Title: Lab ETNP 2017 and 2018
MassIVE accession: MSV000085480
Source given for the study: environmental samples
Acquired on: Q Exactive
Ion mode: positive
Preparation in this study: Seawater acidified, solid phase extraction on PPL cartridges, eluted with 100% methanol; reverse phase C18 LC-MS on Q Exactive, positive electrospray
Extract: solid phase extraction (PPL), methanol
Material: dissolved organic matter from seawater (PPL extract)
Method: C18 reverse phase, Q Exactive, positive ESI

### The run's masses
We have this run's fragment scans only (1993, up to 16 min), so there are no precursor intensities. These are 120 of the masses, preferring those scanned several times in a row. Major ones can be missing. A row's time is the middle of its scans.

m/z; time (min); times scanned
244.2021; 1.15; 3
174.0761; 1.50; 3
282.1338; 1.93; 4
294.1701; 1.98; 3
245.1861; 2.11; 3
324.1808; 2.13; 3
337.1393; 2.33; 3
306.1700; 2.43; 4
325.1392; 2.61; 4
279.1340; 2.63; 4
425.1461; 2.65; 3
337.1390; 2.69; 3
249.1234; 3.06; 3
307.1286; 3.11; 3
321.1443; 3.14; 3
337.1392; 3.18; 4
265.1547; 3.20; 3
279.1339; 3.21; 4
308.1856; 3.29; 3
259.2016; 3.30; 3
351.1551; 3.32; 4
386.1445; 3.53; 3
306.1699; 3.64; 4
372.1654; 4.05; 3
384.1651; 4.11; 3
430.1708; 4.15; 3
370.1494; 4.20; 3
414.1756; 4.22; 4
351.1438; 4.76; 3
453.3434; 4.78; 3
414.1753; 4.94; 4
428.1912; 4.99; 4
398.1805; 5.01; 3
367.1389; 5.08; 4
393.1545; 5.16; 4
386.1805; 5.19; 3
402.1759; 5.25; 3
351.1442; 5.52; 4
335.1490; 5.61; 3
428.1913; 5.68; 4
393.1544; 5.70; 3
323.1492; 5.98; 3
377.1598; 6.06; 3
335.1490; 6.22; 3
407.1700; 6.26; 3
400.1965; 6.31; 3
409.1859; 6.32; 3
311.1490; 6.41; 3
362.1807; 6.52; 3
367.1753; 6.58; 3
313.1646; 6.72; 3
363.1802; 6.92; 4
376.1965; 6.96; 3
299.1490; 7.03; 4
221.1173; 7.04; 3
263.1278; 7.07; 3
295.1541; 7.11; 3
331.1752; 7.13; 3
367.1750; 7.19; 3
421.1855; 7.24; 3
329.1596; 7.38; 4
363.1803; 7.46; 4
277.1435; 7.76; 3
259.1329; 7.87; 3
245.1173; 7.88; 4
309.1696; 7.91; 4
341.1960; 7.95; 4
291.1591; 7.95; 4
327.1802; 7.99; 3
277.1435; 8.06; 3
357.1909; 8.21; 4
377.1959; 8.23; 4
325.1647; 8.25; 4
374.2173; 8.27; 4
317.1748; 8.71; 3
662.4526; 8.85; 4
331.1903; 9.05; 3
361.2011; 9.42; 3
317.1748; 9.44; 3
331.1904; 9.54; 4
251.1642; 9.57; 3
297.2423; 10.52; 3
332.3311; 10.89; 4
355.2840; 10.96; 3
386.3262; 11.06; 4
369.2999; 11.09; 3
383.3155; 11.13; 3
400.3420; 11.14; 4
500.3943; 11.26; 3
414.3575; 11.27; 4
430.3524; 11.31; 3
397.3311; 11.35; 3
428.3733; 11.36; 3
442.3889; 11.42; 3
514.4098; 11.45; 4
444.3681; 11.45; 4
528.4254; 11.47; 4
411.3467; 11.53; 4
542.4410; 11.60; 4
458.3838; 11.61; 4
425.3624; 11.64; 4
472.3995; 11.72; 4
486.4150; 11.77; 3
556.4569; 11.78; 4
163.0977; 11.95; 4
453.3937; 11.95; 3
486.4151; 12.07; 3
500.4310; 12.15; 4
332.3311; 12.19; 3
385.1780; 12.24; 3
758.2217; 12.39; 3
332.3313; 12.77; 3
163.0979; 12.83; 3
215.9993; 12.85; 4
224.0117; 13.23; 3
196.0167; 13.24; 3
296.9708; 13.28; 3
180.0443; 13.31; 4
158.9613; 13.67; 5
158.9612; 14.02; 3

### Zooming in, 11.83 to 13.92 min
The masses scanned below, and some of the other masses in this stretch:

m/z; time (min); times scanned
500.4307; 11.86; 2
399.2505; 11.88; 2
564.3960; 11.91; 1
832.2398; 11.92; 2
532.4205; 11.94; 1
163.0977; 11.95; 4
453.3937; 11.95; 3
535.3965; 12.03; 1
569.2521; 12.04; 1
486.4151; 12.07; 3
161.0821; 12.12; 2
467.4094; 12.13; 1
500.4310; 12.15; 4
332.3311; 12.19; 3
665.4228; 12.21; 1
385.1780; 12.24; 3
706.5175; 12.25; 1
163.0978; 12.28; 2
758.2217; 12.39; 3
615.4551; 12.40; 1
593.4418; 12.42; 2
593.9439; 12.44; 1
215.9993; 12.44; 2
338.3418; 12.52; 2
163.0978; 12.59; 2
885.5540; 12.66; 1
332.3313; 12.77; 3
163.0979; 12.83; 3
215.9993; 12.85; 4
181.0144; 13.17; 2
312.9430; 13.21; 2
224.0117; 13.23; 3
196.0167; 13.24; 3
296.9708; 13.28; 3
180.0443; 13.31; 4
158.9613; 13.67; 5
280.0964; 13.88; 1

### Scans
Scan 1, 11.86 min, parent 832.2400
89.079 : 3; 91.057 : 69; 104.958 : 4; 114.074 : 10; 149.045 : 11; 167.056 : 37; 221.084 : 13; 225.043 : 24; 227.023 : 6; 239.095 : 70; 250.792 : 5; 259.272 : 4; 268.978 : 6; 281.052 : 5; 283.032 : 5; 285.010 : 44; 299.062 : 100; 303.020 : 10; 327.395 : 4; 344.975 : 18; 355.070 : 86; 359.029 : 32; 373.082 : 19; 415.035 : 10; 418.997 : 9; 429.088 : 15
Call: Reads as siloxane background ion. Estimated probability 0.95.

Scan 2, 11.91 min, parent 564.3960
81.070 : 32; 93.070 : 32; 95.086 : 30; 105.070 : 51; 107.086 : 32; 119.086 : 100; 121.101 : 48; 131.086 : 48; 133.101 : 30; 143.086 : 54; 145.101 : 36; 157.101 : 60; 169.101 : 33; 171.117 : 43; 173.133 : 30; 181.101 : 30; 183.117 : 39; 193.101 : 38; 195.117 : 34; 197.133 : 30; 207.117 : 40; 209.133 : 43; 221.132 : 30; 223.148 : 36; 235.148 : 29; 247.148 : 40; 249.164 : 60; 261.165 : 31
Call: Small ions: 173.133 C13H17+, 171.117 C13H15+, 169.101 C13H13+, 157.101 C12H13+, 145.101 C11H13+, 143.086 C11H11+, 133.101 C10H13+, 131.086 C10H11+, 121.101 C9H13+, 119.086 C9H11+, 107.086 C8H11+, 105.070 C8H9+, 95.086 C7H11+, 93.070 C7H9+, 81.070 C6H9+.

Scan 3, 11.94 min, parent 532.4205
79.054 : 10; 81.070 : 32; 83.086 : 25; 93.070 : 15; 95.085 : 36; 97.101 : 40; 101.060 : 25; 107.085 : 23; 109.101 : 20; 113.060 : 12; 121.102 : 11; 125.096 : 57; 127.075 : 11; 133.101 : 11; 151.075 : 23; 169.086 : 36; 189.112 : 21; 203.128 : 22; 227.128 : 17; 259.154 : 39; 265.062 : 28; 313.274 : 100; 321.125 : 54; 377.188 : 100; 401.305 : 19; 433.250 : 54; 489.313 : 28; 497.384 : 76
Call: Ion formula C29H58NO7+; adduct and structure open. Estimated probability 1.00. Likely class: Glycerolipids.
Peak formulas, by exact mass: 79.054 C6H7+; 81.070 C6H9+; 83.086 C6H11+; 93.070 C7H9+; 95.085 C7H11+; 97.101 C7H13+; 101.060 C5H9O2+; 107.085 C8H11+; 109.101 C8H13+; 113.060 C6H9O2+; 121.102 C9H13+; 125.096 C8H13O+; 127.075 C7H11O2+; 133.101 C10H13+; 151.075 C9H11O2+; 169.086 C9H13O3+; 189.112 C9H17O4+; 203.128 C10H19O4+; 227.128 C12H19O4+; 259.154 C13H23O5+; 313.274 C19H37O3+; 401.305 C26H41O3+; 497.384 C29H53O6+ loss of H2O + NH3

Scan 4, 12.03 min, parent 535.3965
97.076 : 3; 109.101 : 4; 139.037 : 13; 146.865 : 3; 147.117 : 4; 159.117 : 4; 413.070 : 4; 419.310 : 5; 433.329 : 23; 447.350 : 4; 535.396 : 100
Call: Small ions: 147.117 C11H15+, 109.101 C8H13+, 97.076 C5H9N2+.

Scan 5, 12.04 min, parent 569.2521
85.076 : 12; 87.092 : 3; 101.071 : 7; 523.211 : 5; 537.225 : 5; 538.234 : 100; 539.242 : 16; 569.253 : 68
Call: Losses from the precursor: CH2O to 539.242. Small ions: 101.071 C4H9N2O+, 85.076 C4H9N2+.

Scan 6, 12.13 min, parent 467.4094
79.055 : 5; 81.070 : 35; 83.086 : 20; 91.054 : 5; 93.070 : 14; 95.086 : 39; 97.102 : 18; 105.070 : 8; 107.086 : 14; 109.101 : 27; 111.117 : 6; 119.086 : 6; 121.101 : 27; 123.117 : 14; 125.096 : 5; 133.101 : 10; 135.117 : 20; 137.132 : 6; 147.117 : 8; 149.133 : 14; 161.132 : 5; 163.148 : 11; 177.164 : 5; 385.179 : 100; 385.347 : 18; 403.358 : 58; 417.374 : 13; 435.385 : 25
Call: Likely formula C29H54O4 ([M+H]+, ion C29H55O4+). Estimated probability 0.95. Likely class: Fatty Acyls.
Peak formulas, by exact mass: 79.055 C6H7+; 81.070 C6H9+; 83.086 C6H11+; 91.054 C7H7+; 93.070 C7H9+; 95.086 C7H11+; 97.102 C7H13+; 105.070 C8H9+; 107.086 C8H11+; 109.101 C8H13+; 111.117 C8H15+; 119.086 C9H11+; 121.101 C9H13+; 123.117 C9H15+; 125.096 C8H13O+; 133.101 C10H13+; 135.117 C10H15+; 137.132 C10H17+; 147.117 C11H15+; 149.133 C11H17+; 161.132 C12H17+; 163.148 C12H19+; 177.164 C13H21+; 385.347 C27H45O+; 403.358 C27H47O2+; 417.374 C28H49O2+; 435.385 C28H51O3+ loss of CH4O

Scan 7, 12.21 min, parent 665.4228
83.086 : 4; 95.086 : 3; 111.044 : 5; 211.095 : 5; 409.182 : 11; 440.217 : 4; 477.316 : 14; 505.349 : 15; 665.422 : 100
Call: Small ions: 111.044 C6H7O2+, 95.086 C7H11+, 83.086 C6H11+.

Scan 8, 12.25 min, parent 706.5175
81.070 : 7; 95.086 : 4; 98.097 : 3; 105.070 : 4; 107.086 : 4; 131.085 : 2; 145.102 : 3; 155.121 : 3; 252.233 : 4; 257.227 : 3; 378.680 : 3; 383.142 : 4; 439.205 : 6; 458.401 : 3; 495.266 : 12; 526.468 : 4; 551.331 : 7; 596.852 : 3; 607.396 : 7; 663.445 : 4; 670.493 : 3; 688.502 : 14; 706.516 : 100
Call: Small ions: 145.102 C11H13+, 107.086 C8H11+, 105.070 C8H9+, 98.097 C6H12N+, 95.086 C7H11+, 81.070 C6H9+.

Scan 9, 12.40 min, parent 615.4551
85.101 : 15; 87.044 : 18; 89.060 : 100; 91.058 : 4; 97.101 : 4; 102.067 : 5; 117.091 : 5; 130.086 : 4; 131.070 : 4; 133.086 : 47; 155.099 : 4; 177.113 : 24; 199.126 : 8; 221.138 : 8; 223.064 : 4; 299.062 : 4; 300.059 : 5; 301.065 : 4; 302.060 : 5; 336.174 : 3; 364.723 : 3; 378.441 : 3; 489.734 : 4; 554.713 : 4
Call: Small ions: 133.086 C6H13O3+, 117.091 C6H13O2+, 89.060 C4H9O2+, 87.044 C4H7O2+, 85.101 C6H13+. Possible markers: 133.086 (polyethylene glycol unit), 89.060 (polyethylene glycol unit).

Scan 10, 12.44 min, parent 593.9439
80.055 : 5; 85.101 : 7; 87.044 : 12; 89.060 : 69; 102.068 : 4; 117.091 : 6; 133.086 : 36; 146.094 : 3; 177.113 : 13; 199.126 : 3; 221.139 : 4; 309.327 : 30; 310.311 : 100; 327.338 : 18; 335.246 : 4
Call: Small ions: 133.086 C6H13O3+, 117.091 C6H13O2+, 89.060 C4H9O2+, 87.044 C4H7O2+, 85.101 C6H13+. Possible markers: 133.086 (polyethylene glycol unit), 89.060 (polyethylene glycol unit).

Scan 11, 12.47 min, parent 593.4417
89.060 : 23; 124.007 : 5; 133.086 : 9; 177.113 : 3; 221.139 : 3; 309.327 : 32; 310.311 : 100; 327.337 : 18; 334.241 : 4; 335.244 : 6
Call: Small ions: 133.086 C6H13O3+, 89.060 C4H9O2+. Possible markers: 89.060 (polyethylene glycol unit).

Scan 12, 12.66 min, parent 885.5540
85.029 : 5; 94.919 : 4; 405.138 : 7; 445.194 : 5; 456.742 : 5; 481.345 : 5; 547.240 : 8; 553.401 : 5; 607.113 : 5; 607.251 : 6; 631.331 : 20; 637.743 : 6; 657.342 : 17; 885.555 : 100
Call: Tentatively Pheophytin-b, C=Cc1c(C)c2cc3nc(c4c5[nH]c(cc6nc(cc1[nH]2)C(C=O)=C6CC)c(C)c5C(=O)C4C(=O)OC)C(CCC(=O)OCC=C(C)CCCC(C)CCCC(C)CCCC(C)C)C3C or a related isomer (C55H72N4O6, [M+H]+). Estimated probability 0.51. Likely class: Tetrapyrroles and derivatives. A better scan would help confirm this.
Peak formulas, by exact mass: 85.029 C4H5O2+; 405.138 C30H17N2+; 445.194 C35H25+; 553.401 C34H53N2O4+; 631.331 C41H45NO5+•; 657.342 C41H45N4O4+; 885.555 precursor

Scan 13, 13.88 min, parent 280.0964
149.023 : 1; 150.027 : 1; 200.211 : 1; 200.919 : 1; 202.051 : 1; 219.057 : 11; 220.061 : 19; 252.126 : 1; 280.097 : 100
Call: Likely calcium adduct ion: CaC11H18N3O3+. Estimated probability 0.67.

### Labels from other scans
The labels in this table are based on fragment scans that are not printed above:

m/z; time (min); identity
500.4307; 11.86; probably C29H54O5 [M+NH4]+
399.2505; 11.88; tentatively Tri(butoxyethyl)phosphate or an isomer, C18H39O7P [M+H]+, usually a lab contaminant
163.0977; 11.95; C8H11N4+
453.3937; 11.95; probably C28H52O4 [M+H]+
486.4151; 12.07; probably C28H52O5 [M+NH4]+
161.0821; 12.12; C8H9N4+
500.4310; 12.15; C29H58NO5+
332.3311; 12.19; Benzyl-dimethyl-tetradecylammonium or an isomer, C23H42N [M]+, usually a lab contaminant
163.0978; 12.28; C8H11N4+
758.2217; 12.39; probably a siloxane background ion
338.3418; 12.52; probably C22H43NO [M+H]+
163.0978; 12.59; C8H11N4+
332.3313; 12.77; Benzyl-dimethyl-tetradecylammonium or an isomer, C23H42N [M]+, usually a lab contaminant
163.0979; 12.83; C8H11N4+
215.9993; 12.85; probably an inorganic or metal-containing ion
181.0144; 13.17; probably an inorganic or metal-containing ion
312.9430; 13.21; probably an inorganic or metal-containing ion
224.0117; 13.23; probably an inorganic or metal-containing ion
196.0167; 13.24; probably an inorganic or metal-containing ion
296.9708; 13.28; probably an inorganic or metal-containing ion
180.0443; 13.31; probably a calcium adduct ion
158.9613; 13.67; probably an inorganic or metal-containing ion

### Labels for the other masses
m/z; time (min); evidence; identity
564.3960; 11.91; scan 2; unassigned
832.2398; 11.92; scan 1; probably a siloxane background ion
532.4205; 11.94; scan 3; C29H58NO7+
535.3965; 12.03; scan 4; unassigned
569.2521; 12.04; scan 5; unassigned
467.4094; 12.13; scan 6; probably C29H54O4 [M+H]+
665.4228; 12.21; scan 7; unassigned
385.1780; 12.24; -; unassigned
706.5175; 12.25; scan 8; unassigned
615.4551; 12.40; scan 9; unassigned
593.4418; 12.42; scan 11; unassigned
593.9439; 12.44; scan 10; unassigned
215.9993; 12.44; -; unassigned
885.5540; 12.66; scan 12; tentatively Pheophytin-b or an isomer, C55H72N4O6 [M+H]+
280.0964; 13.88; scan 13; probably a calcium adduct ion